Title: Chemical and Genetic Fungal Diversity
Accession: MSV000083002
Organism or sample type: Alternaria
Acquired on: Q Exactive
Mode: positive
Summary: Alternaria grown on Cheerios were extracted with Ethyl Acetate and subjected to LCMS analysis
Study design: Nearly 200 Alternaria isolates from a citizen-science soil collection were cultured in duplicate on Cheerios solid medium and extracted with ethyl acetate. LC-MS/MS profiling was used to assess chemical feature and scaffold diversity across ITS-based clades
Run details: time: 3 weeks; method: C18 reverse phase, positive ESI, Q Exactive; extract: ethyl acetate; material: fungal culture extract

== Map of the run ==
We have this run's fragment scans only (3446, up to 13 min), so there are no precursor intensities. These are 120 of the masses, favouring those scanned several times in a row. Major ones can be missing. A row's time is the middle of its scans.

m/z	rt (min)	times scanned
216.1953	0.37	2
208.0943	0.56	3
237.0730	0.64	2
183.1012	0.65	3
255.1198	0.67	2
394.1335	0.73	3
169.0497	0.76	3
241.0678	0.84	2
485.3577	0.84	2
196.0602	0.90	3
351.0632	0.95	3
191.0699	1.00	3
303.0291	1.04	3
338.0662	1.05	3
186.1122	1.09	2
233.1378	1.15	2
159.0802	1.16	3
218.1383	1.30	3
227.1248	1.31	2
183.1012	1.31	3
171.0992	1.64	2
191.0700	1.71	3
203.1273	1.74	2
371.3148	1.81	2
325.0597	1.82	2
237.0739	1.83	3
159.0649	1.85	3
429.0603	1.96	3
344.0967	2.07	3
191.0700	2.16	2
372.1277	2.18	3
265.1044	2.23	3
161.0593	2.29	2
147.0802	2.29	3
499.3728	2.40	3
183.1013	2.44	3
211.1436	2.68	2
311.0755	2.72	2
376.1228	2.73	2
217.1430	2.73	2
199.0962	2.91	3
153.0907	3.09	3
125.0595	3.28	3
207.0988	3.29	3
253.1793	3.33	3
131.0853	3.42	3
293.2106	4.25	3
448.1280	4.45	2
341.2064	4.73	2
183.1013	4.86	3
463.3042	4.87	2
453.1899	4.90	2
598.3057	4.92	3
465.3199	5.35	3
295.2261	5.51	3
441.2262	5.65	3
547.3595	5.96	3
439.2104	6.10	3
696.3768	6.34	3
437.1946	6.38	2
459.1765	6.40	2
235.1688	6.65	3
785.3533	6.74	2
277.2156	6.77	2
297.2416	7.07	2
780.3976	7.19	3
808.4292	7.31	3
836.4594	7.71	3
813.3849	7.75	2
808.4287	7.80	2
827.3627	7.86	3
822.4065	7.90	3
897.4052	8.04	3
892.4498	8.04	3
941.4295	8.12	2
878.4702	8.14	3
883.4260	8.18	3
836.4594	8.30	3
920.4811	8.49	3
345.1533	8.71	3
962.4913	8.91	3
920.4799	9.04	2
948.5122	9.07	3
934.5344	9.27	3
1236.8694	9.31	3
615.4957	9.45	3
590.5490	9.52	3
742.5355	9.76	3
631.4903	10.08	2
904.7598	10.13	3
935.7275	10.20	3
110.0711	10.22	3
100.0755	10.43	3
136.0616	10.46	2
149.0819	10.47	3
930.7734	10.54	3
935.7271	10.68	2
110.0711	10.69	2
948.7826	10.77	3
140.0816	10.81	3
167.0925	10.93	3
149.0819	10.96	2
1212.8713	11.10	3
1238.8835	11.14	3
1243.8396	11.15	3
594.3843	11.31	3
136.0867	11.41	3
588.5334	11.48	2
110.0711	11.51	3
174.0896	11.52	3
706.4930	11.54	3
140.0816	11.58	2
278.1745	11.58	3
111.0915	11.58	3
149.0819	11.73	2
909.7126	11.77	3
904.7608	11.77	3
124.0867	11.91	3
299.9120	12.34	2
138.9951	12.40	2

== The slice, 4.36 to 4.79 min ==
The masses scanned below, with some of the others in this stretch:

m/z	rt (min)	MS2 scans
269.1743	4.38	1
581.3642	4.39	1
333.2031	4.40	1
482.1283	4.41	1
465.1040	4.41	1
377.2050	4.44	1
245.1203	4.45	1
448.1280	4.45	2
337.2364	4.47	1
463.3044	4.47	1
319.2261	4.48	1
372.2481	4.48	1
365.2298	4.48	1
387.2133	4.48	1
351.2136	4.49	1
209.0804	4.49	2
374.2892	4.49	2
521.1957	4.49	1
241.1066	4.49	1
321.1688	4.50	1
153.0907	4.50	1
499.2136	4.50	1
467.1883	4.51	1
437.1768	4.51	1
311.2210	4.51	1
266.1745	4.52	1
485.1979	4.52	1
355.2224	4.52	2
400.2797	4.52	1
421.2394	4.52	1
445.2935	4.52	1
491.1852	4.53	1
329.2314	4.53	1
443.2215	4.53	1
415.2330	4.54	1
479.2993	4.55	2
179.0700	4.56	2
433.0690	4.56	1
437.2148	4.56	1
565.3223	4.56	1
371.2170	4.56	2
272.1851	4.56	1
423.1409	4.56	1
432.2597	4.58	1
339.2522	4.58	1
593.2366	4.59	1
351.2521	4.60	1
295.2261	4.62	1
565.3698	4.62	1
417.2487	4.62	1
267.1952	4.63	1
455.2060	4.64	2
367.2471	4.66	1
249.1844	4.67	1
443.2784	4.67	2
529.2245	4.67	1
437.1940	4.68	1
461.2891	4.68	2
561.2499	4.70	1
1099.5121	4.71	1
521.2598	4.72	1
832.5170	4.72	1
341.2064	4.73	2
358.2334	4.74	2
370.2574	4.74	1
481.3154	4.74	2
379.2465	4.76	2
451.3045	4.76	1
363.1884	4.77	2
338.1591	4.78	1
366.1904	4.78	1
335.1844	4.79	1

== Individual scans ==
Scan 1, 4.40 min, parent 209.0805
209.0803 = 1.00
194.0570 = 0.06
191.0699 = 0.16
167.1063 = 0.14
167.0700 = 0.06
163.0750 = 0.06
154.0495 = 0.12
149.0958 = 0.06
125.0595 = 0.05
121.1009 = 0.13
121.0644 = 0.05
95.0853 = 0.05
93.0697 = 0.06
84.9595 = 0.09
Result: C11H13O4+; most likely C11H12O4 as [M+H]+. No structure assigned.
Assigned peaks: 93.0697 C7H9+ | 95.0853 C7H11+ | 121.0644 C8H9O+ (C3H4O3 lost) | 121.1009 C9H13+ (C2O4 lost) | 125.0595 C7H9O2+ (C4H4O2 lost) | 163.0750 C10H11O2+ (CH2O2 lost) | 167.0700 C9H11O3+ (C2H2O lost) | 191.0699 C11H11O3+ (H2O lost) | 194.0570 C10H10O4+• | 209.0803 C11H13O4+ (precursor)

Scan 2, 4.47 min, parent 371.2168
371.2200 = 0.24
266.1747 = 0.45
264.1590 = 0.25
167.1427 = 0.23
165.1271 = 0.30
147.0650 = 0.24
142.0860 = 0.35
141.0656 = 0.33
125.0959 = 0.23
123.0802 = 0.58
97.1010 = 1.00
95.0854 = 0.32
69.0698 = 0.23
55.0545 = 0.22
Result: Formula candidates: C18H31N2O6+ 0.75. Top candidate: [M+H]+ of C18H30N2O6. Under C18H31N2O6+: peaks explained: 266.1747 C15H24NO3+, 264.1590 C15H22NO3+, 167.1427 C11H19O+, 165.1271 C11H17O+, 147.0650 C6H11O4+, 142.0860 C7H12NO2+, 141.0656 C6H9N2O2+, 125.0959 C8H13O+, 123.0802 C8H11O+, 97.1010 C7H13+, 95.0854 C7H11+, 69.0698 C5H9+, 55.0545 C4H7+.

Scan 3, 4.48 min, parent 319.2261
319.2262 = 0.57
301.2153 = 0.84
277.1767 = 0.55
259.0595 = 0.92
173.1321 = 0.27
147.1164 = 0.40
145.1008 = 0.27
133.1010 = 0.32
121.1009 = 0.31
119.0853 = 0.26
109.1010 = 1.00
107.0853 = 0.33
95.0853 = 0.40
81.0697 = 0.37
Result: The ion is C20H31O3+.
Assigned peaks: 81.0697 C6H9+ | 95.0853 C7H11+ | 107.0853 C8H11+ | 109.1010 C8H13+ | 119.0853 C9H11+ | 121.1009 C9H13+ | 133.1010 C10H13+ | 145.1008 C11H13+ | 147.1164 C11H15+ | 173.1321 C13H17+ | 301.2153 C20H29O2+ (H2O lost) | 319.2262 C20H31O3+ (precursor)

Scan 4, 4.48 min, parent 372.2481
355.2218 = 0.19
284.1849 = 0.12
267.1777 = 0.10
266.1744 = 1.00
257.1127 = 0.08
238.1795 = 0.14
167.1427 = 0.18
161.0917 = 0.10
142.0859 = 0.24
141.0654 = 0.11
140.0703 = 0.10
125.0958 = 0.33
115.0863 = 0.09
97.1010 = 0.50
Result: C18H34N3O5+; most likely C18H30N2O5 as [M+NH4]+. No structure assigned.
Assigned peaks: 97.1010 C7H13+ | 115.0863 C5H11N2O+ | 125.0958 C8H13O+ | 140.0703 C7H10NO2+ | 141.0654 C6H9N2O2+ | 142.0859 C7H12NO2+ | 161.0917 C6H13N2O3+ | 167.1427 C11H19O+ | 238.1795 C14H24NO2+ | 257.1127 C11H17N2O5+ | 266.1744 C15H24NO3+ | 284.1849 C15H26NO4+ (C3H8N2O lost) | 355.2218 C18H31N2O5+ (NH3 lost)

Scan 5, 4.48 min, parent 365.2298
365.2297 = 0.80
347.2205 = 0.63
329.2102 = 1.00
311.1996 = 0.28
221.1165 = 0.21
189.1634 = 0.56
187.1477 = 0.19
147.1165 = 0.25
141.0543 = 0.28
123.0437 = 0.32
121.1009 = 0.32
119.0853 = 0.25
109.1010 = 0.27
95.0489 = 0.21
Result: C21H33O5+; most likely C21H32O5 as [M+H]+. No structure assigned.
Assigned peaks: 95.0489 C6H7O+ | 109.1010 C8H13+ | 119.0853 C9H11+ | 121.1009 C9H13+ | 123.0437 C7H7O2+ | 141.0543 C7H9O3+ | 147.1165 C11H15+ | 187.1477 C14H19+ | 189.1634 C14H21+ | 221.1165 C13H17O3+ | 311.1996 C21H27O2+ (3 H2O lost) | 329.2102 C21H29O3+ (2 H2O lost) | 347.2205 C21H31O4+ (H2O lost) | 365.2297 C21H33O5+ (precursor)

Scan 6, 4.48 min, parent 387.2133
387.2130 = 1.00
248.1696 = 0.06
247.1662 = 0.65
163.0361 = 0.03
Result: Elutes with scan 5, and together they fit one molecule, C21H32O5, as [M+H]+ there and [M+Na]+ here. The ion is then C21H32NaO5+.
Assigned peaks: 247.1662 C14H24NaO2+ | 387.2130 C21H32NaO5+ (precursor)
Chance of each structure for C21H32O5 [M+Na]+: Talarolutin B, CC1CC(=O)C2=C(O1)OC1(C)CCC3C(C)(C)C(O)CC(O)C3(C)C1C2 (22%) | Tricycloalternarene 6a, CC(CCC(O)C(C)(C)O)C1=CCC2(C)OC3=C(CC12)C(=O)CCC3O (11%) | Tricycloalternarene E, CC(CO)CCCC(C)C1=CCC2(C)OC3=C(CC12O)C(=O)C(O)CC3 (11%) | Tricycloalternarene 6b, CC(CCC(O)C(C)(C)O)C1=CCC2(C)OC3=C(CC12)C(=O)C(O)CC3 (8%) | other (48%)

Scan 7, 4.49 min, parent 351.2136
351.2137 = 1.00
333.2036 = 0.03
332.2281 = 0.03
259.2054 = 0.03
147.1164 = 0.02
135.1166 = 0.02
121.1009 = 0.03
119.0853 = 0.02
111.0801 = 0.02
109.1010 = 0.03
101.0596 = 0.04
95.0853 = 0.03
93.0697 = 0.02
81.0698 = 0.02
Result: C18H32NaO5+; most likely C18H32O5 as [M+Na]+. No structure assigned. A better scan would help confirm this.
Assigned peaks: 81.0698 C6H9+ | 93.0697 C7H9+ | 95.0853 C7H11+ | 101.0596 C5H9O2+ | 109.1010 C8H13+ | 111.0801 C7H11O+ | 119.0853 C9H11+ | 121.1009 C9H13+ | 135.1166 C10H15+ | 147.1164 C11H15+ | 259.2054 C18H27O+ | 333.2036 C18H30NaO4+ (H2O lost) | 351.2137 C18H32NaO5+ (precursor)

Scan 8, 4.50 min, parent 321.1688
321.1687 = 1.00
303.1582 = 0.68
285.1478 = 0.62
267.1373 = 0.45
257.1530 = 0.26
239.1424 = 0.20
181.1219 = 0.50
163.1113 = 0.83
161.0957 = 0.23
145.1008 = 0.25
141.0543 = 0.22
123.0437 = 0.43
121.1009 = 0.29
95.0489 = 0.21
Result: C18H25O5+; most likely C18H24O5 as [M+H]+. No structure assigned.
Assigned peaks: 95.0489 C6H7O+ | 121.1009 C9H13+ | 123.0437 C7H7O2+ | 141.0543 C7H9O3+ | 145.1008 C11H13+ | 161.0957 C11H13O+ | 163.1113 C11H15O+ | 181.1219 C11H17O2+ | 239.1424 C17H19O+ | 257.1530 C17H21O2+ (CH2O2 + H2O lost) | 267.1373 C18H19O2+ (3 H2O lost) | 285.1478 C18H21O3+ (2 H2O lost) | 303.1582 C18H23O4+ (H2O lost) | 321.1687 C18H25O5+ (precursor)
Chance of each structure for C18H24O5 [M+H]+: CC12CCC3C(CCC4(O)C(O)C(=O)C=CC34O)C1CCC2=O (4%) | Tricycloalternarene L, CC(CCC(=O)O)C1=CCC2(C)OC3=C(CC12)C(=O)CCC3O (3%) | Tricycloalternarene a, CC(CCC(=O)O)C1=CCC2(C)OC3=C(CC12)C(=O)C(O)CC3 (3%) | other (90%)

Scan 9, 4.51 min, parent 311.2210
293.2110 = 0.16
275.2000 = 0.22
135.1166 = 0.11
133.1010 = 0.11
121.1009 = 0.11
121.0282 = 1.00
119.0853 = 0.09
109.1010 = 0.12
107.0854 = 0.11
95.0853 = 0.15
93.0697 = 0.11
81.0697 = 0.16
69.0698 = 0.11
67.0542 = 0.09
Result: The ion is C18H31O4+.
Assigned peaks: 67.0542 C5H7+ | 69.0698 C5H9+ | 81.0697 C6H9+ | 93.0697 C7H9+ | 95.0853 C7H11+ | 107.0854 C8H11+ | 109.1010 C8H13+ | 119.0853 C9H11+ | 121.0282 C7H5O2+ | 121.1009 C9H13+ | 133.1010 C10H13+ | 135.1166 C10H15+ | 275.2000 C18H27O2+ (2 H2O lost) | 293.2110 C18H29O3+ (H2O lost)

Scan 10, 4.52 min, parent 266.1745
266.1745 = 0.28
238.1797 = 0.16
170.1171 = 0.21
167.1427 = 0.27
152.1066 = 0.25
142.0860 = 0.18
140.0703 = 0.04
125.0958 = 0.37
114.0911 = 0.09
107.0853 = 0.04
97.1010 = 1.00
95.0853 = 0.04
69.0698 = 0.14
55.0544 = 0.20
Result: The ion is C15H24NO3+.
Assigned peaks: 55.0544 C4H7+ | 69.0698 C5H9+ | 95.0853 C7H11+ | 97.1010 C7H13+ | 114.0911 C6H12NO+ | 125.0958 C8H13O+ | 142.0860 C7H12NO2+ | 152.1066 C9H14NO+ | 167.1427 C11H19O+ (C4H5NO2 lost) | 170.1171 C9H16NO2+ (C6H8O lost) | 238.1797 C14H24NO2+ (CO lost) | 266.1745 C15H24NO3+ (precursor)

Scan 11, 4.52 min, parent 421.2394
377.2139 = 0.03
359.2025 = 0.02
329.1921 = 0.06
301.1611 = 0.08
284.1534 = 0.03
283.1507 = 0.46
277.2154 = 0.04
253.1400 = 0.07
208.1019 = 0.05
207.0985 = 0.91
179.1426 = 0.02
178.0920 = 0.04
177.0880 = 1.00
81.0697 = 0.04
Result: Likely COCOCN(COC)c1nc(N(COC)COC)nc(N(COC)COC)n1 (C16H32N6O7, [M+H]+). Likely class: Organonitrogen compounds.
Assigned peaks: 177.0880 C7H9N6+ | 207.0985 C8H11N6O+ | 301.1611 C11H21N6O4+ | 329.1921 C13H25N6O4+ (C3H8O3 lost)
Chance of each structure for C16H32N6O7 [M+H]+: COCOCN(COC)c1nc(N(COC)COC)nc(N(COC)COC)n1 (75%) | other (25%)

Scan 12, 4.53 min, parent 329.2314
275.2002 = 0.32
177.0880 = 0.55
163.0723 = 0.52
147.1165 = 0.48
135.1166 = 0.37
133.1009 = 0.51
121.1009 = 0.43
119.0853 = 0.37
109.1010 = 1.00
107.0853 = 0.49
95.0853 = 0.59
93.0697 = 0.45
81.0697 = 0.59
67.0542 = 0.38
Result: Elutes with scan 7, and together they fit one molecule, C18H32O5, as [M+Na]+ there and [M+H]+ here. That would make the ion C18H33O5+.
Assigned peaks: 67.0542 C5H7+ | 81.0697 C6H9+ | 93.0697 C7H9+ | 95.0853 C7H11+ | 107.0853 C8H11+ | 109.1010 C8H13+ | 119.0853 C9H11+ | 121.1009 C9H13+ | 133.1009 C10H13+ | 135.1166 C10H15+ | 147.1165 C11H15+ | 275.2002 C18H27O2+ (3 H2O lost)

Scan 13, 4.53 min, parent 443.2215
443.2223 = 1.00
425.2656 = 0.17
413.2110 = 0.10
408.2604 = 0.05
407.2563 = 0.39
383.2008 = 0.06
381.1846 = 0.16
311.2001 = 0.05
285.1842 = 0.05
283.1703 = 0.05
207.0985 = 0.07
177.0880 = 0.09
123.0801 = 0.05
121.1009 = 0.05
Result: The ion is C16H32N6NaO7+. A better scan would help confirm this.

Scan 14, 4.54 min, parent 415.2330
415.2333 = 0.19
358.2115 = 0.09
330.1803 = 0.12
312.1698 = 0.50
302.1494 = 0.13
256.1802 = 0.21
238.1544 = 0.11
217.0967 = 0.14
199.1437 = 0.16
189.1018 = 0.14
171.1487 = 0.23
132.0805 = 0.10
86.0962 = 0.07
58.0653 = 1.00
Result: C22H30N4O4, seen as [M+H]+. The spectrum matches Tentoxin, CC(C)CC1NC(=O)C(C)N(C)C(=O)CNC(=O)C(=Cc2ccccc2)N(C)C1=O (MSI level 2). Isomers are not excluded. Compound class: Organic acids and derivatives > Carboxylic acids and derivatives.
Assigned peaks: 58.0653 C3H8N+ | 86.0962 C5H12N+ | 132.0805 C9H10N+ | 171.1487 C9H19N2O+ | 189.1018 C11H13N2O+ | 199.1437 C10H19N2O2+ | 217.0967 C12H13N2O2+ | 238.1544 C12H20N3O2+ | 256.1802 C16H22N3+ | 302.1494 C16H20N3O3+ | 312.1698 C18H22N3O2+ | 330.1803 C18H24N3O3+ (C4H7NO lost) | 358.2115 C20H28N3O3+ (C2H3NO lost) | 415.2333 C22H31N4O4+ (precursor)

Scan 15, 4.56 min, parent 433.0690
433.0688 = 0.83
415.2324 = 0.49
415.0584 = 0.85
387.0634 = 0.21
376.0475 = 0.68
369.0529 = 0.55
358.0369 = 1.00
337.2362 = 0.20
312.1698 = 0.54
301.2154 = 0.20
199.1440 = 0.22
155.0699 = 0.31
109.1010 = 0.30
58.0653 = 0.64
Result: C19H17N2O8S+; most likely C19H16N2O8S as [M+H]+. No structure assigned. A better scan would help confirm this.
Assigned peaks: 58.0653 C3H8N+ | 155.0699 C8H11O3+ | 358.0369 C17H12NO6S+ (C2H5NO2 lost) | 369.0529 C18H13N2O5S+ (CH2O2 + H2O lost) | 376.0475 C17H14NO7S+ (C2H3NO lost) | 387.0634 C18H15N2O6S+ (CH2O2 lost) | 415.0584 C19H15N2O7S+ (H2O lost) | 433.0688 C19H17N2O8S+ (precursor)

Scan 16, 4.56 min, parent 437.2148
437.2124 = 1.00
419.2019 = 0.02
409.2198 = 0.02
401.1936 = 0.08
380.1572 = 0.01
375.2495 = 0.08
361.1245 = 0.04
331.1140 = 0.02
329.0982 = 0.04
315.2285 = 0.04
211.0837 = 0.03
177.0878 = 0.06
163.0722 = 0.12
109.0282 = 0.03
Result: [M+Na]+ of C22H30N4O4; probably Tentoxin, CC(C)CC1NC(=O)C(C)N(C)C(=O)CNC(=O)C(=Cc2ccccc2)N(C)C1=O or a near isomer. A better scan would help confirm this.
Assigned peaks: 109.0282 C6H5O2+ | 163.0722 C8H12NaO2+ | 177.0878 C9H14NaO2+ | 211.0837 C11H12N2NaO+ | 380.1572 C19H23N3NaO4+ (C3H7N lost) | 409.2198 C21H30N4NaO3+ (CO lost) | 437.2124 C22H30N4NaO4+ (precursor)

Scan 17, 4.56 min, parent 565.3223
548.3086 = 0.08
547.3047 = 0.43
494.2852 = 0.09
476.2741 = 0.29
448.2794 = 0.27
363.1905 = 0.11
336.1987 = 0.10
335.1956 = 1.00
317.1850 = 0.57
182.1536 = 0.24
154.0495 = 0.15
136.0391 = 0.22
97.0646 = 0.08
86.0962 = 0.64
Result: Formula candidates: C28H45N4O8+ 0.53. Top candidate: [M+H]+ of C28H44N4O8. Under C28H45N4O8+: fragment formulas: 494.2852 C25H40N3O7+, 476.2741 C25H38N3O6+, 448.2794 C24H38N3O5+, 363.1905 C19H27N2O5+, 335.1956 C18H27N2O4+, 317.1850 C18H25N2O3+, 182.1536 C11H20NO+, 154.0495 C7H8NO3+, 136.0391 C7H6NO2+, 97.0646 C6H9O+, 86.0962 C5H12N+.

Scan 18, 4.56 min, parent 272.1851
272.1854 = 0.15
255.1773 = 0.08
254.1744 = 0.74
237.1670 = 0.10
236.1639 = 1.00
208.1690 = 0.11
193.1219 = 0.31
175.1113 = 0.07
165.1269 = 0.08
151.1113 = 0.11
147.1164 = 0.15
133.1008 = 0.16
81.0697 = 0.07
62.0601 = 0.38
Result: Tentatively the lipid NAE 12:2;O2 (C14H25NO4, [M+H]+).
Assigned peaks: 62.0601 C2H8NO+ | 81.0697 C6H9+ | 133.1008 C10H13+ | 147.1164 C11H15+ | 151.1113 C10H15O+ | 165.1269 C11H17O+ | 175.1113 C12H15O+ | 193.1219 C12H17O2+ | 208.1690 C13H22NO+ (CH2O2 + H2O lost) | 236.1639 C14H22NO2+ (2 H2O lost) | 254.1744 C14H24NO3+ (H2O lost) | 272.1854 C14H26NO4+ (precursor)

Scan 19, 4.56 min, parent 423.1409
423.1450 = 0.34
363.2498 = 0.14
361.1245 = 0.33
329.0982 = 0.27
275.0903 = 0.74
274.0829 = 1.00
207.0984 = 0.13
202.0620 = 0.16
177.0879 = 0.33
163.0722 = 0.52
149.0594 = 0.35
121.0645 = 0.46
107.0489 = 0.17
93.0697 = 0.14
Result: Ion formula probably C22H24NaO7+. A better scan would help confirm this.
Assigned peaks: 93.0697 C7H9+ | 107.0489 C7H7O+ | 121.0645 C8H9O+ | 149.0594 C9H9O2+ | 163.0722 C8H12NaO2+ | 177.0879 C9H14NaO2+ | 202.0620 C12H10O3+• | 207.0984 C10H16NaO3+ | 274.0829 C15H14O5+• | 275.0903 C15H15O5+ | 329.0982 C16H18NaO6+ (C6H6O lost) | 423.1450 C22H24NaO7+ (precursor)
Chance of each structure for C22H24O7 [M+Na]+: Yatein, COc1cc(CC2C(=O)OCC2Cc2ccc3c(c2)OCO3)cc(OC)c1OC (29%) | Brevipolide H, COc1ccc(C=CC(=O)OC(C)C(=O)C2CC2C(O)C2CC=CC(=O)O2)cc1 (9%) | Hemiariensin, CC(=O)OCC(Cc1ccc2c(c1)OCO2)C(CO)Cc1ccc2c(c1)OCO2 (3%) | other (59%)

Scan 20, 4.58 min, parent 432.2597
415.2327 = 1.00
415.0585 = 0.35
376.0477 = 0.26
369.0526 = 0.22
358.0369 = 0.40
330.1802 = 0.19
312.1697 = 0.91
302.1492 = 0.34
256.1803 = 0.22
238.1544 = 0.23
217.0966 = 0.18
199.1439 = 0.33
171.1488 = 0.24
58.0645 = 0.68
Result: Appears at about the same time as scan 16, and the two masses fit one molecule, C22H30N4O4, as [M+Na]+ there and [M+NH4]+ here. [M+NH4]+ of C22H30N4O4; a weak lead is Tentoxin, CC(C)CC1NC(=O)C(C)N(C)C(=O)CNC(=O)C(=Cc2ccccc2)N(C)C1=O or something close to it. Likely class: Carboxylic acids and derivatives.
Assigned peaks: 58.0645 C3H8N+ | 171.1488 C9H19N2O+ | 199.1439 C10H19N2O2+ | 217.0966 C12H13N2O2+ | 238.1544 C12H20N3O2+ | 256.1803 C16H22N3+ | 302.1492 C16H20N3O3+ | 312.1697 C18H22N3O2+ | 330.1802 C18H24N3O3+ | 415.2327 C22H31N4O4+ (NH3 lost)

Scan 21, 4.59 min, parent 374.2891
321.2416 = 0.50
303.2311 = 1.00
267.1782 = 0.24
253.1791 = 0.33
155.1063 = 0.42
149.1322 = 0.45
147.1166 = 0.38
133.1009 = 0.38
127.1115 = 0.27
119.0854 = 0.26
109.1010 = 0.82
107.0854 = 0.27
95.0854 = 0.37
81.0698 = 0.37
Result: C20H40NO5+; most likely C20H36O5 as [M+NH4]+. No structure assigned.
Assigned peaks: 81.0698 C6H9+ | 95.0854 C7H11+ | 107.0854 C8H11+ | 109.1010 C8H13+ | 119.0854 C9H11+ | 127.1115 C8H15O+ | 133.1009 C10H13+ | 147.1166 C11H15+ | 149.1322 C11H17+ | 155.1063 C9H15O2+ | 303.2311 C20H31O2+ | 321.2416 C20H33O3+ (2 H2O + NH3 lost)

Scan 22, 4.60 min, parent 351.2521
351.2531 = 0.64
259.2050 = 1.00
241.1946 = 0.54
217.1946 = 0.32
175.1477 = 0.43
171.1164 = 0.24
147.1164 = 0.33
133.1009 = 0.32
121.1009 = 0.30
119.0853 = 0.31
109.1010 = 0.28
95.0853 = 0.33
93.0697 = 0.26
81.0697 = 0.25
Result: C21H35O4+; most likely C21H34O4 as [M+H]+. No structure assigned.
Assigned peaks: 81.0697 C6H9+ | 93.0697 C7H9+ | 95.0853 C7H11+ | 109.1010 C8H13+ | 119.0853 C9H11+ | 121.1009 C9H13+ | 133.1009 C10H13+ | 147.1164 C11H15+ | 171.1164 C13H15+ | 175.1477 C13H19+ | 217.1946 C16H25+ | 241.1946 C18H25+ | 259.2050 C18H27O+ (C3H8O3 lost) | 351.2531 C21H35O4+ (precursor)

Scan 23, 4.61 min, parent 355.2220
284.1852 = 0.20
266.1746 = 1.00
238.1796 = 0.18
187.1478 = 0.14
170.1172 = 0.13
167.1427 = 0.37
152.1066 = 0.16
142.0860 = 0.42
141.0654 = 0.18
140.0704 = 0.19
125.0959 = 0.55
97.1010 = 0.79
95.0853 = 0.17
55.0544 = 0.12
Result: Elutes with scan 4, and the two masses fit one molecule, C18H30N2O5, as [M+NH4]+ there and [M+H]+ here. The ion is then C18H31N2O5+.
Assigned peaks: 55.0544 C4H7+ | 95.0853 C7H11+ | 97.1010 C7H13+ | 125.0959 C8H13O+ | 140.0704 C7H10NO2+ | 141.0654 C6H9N2O2+ | 142.0860 C7H12NO2+ | 152.1066 C9H14NO+ | 167.1427 C11H19O+ | 170.1172 C9H16NO2+ | 187.1478 C14H19+ | 238.1796 C14H24NO2+ | 266.1746 C15H24NO3+ (C3H7NO2 lost) | 284.1852 C15H26NO4+ (C3H5NO lost)
Chance of each structure for C18H30N2O5 [M+H]+: CCC(C)C1OC(=O)C(C)NC(=O)CN(C)C(=O)C(C)(C)C(=O)C1C (19%) | other (81%)

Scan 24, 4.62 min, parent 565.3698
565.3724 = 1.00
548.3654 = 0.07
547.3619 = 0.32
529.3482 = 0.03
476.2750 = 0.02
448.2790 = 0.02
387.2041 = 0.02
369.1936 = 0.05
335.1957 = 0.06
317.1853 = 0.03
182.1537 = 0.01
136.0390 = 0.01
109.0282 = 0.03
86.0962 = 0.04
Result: Losses from the precursor: 2 H2O to 529.3482. Small ions: 109.0282 C6H5O2+, 86.0962 C5H12N+.

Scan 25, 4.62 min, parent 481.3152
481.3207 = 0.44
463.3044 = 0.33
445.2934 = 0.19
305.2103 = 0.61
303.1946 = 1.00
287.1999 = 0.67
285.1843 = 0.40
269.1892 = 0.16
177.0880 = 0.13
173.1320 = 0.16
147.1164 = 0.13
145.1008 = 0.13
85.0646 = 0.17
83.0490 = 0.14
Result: C27H45O7+; most likely C27H44O7 as [M+H]+. No structure assigned.
Assigned peaks: 83.0490 C5H7O+ | 85.0646 C5H9O+ | 145.1008 C11H13+ | 147.1164 C11H15+ | 173.1320 C13H17+ | 287.1999 C19H27O2+ | 303.1946 C19H27O3+ | 305.2103 C19H29O3+ | 445.2934 C27H41O5+ (2 H2O lost) | 463.3044 C27H43O6+ (H2O lost) | 481.3207 C27H45O7+ (precursor)

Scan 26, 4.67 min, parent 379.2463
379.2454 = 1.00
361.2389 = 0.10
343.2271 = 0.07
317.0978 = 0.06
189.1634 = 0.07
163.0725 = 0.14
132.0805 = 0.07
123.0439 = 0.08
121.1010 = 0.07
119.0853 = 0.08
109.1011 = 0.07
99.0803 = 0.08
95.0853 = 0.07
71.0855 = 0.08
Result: C22H35O5+; most likely C22H34O5 as [M+H]+. No structure assigned. Likely class: Prenol lipids. A better scan would help confirm this.
Assigned peaks: 71.0855 C5H11+ | 95.0853 C7H11+ | 99.0803 C6H11O+ | 109.1011 C8H13+ | 119.0853 C9H11+ | 121.1010 C9H13+ | 123.0439 C7H7O2+ | 189.1634 C14H21+ | 343.2271 C22H31O3+ (2 H2O lost) | 379.2454 C22H35O5+ (precursor)

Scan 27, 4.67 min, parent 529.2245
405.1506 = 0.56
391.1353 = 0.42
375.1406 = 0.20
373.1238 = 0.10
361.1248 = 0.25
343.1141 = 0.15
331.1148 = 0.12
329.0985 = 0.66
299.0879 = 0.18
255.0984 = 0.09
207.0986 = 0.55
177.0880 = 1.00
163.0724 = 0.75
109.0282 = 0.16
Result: Small ions: 109.0282 C6H5O2+. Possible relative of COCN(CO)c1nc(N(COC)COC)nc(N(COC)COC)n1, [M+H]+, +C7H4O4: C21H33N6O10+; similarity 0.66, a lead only.

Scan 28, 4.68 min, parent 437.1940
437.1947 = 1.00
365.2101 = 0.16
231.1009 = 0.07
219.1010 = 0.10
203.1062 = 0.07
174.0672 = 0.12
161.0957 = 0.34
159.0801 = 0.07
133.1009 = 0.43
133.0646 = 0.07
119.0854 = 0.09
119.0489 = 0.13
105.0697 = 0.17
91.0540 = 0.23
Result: Formula candidates: C26H29O6+ 0.68; C18H33N2O8S+ 0.22. Under C26H29O6+: fragment formulas: 365.2101 C24H29O3+, 231.1009 C14H15O3+, 219.1010 C13H15O3+, 203.1062 C13H15O2+, 161.0957 C11H13O+, 159.0801 C11H11O+, 133.1009 C10H13+, 133.0646 C9H9O+, 119.0854 C9H11+, 119.0489 C8H7O+, 105.0697 C8H9+, 91.0540 C7H7+.

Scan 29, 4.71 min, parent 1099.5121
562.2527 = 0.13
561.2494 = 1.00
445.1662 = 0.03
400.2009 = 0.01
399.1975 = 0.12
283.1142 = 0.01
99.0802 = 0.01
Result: The ion is C48H84NaO26+. This ion alone may not settle the call. Much of the strong signal is not assigned to this ion.

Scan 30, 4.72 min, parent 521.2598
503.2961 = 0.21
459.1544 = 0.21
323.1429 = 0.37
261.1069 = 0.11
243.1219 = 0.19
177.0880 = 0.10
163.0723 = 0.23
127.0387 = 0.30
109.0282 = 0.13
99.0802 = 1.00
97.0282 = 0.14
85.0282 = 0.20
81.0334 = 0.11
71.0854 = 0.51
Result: Small ions: 127.0387 C6H7O3+, 109.0282 C6H5O2+, 99.0802 C6H11O+, 97.0282 C5H5O2+, 85.0282 C4H5O2+, 81.0334 C5H5O+, 71.0854 C5H11+.

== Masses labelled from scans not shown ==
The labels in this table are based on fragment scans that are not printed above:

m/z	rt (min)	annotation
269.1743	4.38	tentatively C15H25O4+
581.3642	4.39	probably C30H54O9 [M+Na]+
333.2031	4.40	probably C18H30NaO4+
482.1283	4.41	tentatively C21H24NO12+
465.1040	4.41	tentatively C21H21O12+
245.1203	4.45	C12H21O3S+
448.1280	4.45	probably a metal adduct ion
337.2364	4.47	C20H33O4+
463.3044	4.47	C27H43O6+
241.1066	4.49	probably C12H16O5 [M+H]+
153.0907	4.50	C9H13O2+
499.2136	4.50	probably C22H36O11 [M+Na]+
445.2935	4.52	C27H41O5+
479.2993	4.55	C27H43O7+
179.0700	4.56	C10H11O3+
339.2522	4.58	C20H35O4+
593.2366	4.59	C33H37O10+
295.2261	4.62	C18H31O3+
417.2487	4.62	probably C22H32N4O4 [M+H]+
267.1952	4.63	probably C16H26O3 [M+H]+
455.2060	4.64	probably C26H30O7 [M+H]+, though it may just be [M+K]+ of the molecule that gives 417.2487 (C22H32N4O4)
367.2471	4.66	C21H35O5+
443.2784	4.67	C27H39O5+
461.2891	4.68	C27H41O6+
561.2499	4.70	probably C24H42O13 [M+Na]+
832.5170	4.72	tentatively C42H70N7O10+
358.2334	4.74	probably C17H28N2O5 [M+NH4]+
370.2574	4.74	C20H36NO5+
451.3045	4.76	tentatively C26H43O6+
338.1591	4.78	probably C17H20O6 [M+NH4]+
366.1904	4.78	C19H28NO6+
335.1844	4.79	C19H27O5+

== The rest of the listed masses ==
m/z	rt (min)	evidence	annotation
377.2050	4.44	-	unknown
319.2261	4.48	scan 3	C20H31O3+
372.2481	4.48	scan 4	probably C18H30N2O5 [M+NH4]+
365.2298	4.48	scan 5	probably C21H32O5 [M+H]+
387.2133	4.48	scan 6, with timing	probably [M+Na]+ of the molecule that gives 365.2298 (C21H32O5)
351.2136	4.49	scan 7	probably C18H32O5 [M+Na]+
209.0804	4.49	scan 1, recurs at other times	probably C11H12O4 [M+H]+ (perhaps background, or a peak's tail)
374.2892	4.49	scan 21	probably C20H36O5 [M+NH4]+
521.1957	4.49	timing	probably [M+2Na-H]+ of the molecule that gives 499.2136 (C22H36O11)
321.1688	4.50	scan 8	probably C18H24O5 [M+H]+
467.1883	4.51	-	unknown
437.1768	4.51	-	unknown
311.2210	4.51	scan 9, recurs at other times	C18H31O4+ (perhaps background, or a peak's tail)
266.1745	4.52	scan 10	C15H24NO3+
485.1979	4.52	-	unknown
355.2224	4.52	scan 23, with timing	probably [M+H]+ of the molecule that gives 372.2481 (C18H30N2O5)
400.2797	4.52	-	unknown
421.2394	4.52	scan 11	likely COCOCN(COC)c1nc(N(COC)COC)nc(N(COC)COC)n1, C16H32N6O7 [M+H]+, usually a lab contaminant
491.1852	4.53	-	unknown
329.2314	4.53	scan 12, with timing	probably [M+H]+ of the molecule that gives 351.2136 (C18H32O5)
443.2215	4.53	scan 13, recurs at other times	probably C16H32N6NaO7+ (perhaps background, or a peak's tail)
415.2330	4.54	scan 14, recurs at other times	putatively Tentoxin or an isomer, C22H30N4O4 [M+H]+ (perhaps background, or a peak's tail)
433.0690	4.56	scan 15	probably C19H16N2O8S [M+H]+
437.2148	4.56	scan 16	likely Tentoxin or an isomer, C22H30N4O4 [M+Na]+
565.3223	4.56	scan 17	unknown
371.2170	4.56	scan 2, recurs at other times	unknown (perhaps background, or a peak's tail)
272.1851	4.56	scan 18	tentatively NAE 12:2;O2, C14H25NO4 [M+H]+
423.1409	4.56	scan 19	tentatively C22H24NaO7+
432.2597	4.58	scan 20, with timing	probably [M+NH4]+ of the molecule that gives 437.2148 (likely Tentoxin or an isomer)
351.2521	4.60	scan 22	probably C21H34O4 [M+H]+
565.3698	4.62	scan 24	unknown
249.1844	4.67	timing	probably [M+H-H2O]+ of the molecule that gives 267.1952 (C16H26O3)
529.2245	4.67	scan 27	unknown
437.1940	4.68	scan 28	unknown
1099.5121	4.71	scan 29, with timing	probably [2M+Na]+ of the molecule that gives 561.2499 (C24H42O13)
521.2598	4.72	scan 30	unknown
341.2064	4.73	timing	probably [M+H]+ of the molecule that gives 358.2334 (C17H28N2O5)
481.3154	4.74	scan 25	probably C27H44O7 [M+H]+
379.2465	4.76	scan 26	probably C22H34O5 [M+H]+
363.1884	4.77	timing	probably [M+Na]+ of the molecule that gives 358.2334 (C17H28N2O5)

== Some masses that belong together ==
- At 4.48 min, 2 masses probably come from one molecule, C18H30N2O5: 372.2481 [M+NH4]+ and 355.2224 [M+H]+.
- At 4.48 min, 2 masses probably come from one molecule, C21H32O5: 365.2298 [M+H]+ and 387.2133 [M+Na]+.
- At 4.49 min, 2 masses probably come from one molecule, C18H32O5: 351.2136 [M+Na]+ and 329.2314 [M+H]+.
- At 4.50 min, 2 masses probably come from one molecule, C22H36O11: 499.2136 [M+Na]+ and 521.1957 [M+2Na-H]+.
- At 4.56 min, 2 masses probably come from one molecule, likely Tentoxin or an isomer (C22H30N4O4): 437.2148 [M+Na]+ and 432.2597 [M+NH4]+.
- At 4.63 min, 2 masses probably come from one molecule, C16H26O3: 267.1952 [M+H]+ and 249.1844 [M+H-H2O]+.
- At 4.70 min, 2 masses probably come from one molecule, C24H42O13: 561.2499 [M+Na]+ and 1099.5121 [2M+Na]+.
- At 4.74 min, 3 masses probably come from one molecule, C17H28N2O5: 358.2334 [M+NH4]+, 341.2064 [M+H]+ and 363.1884 [M+Na]+.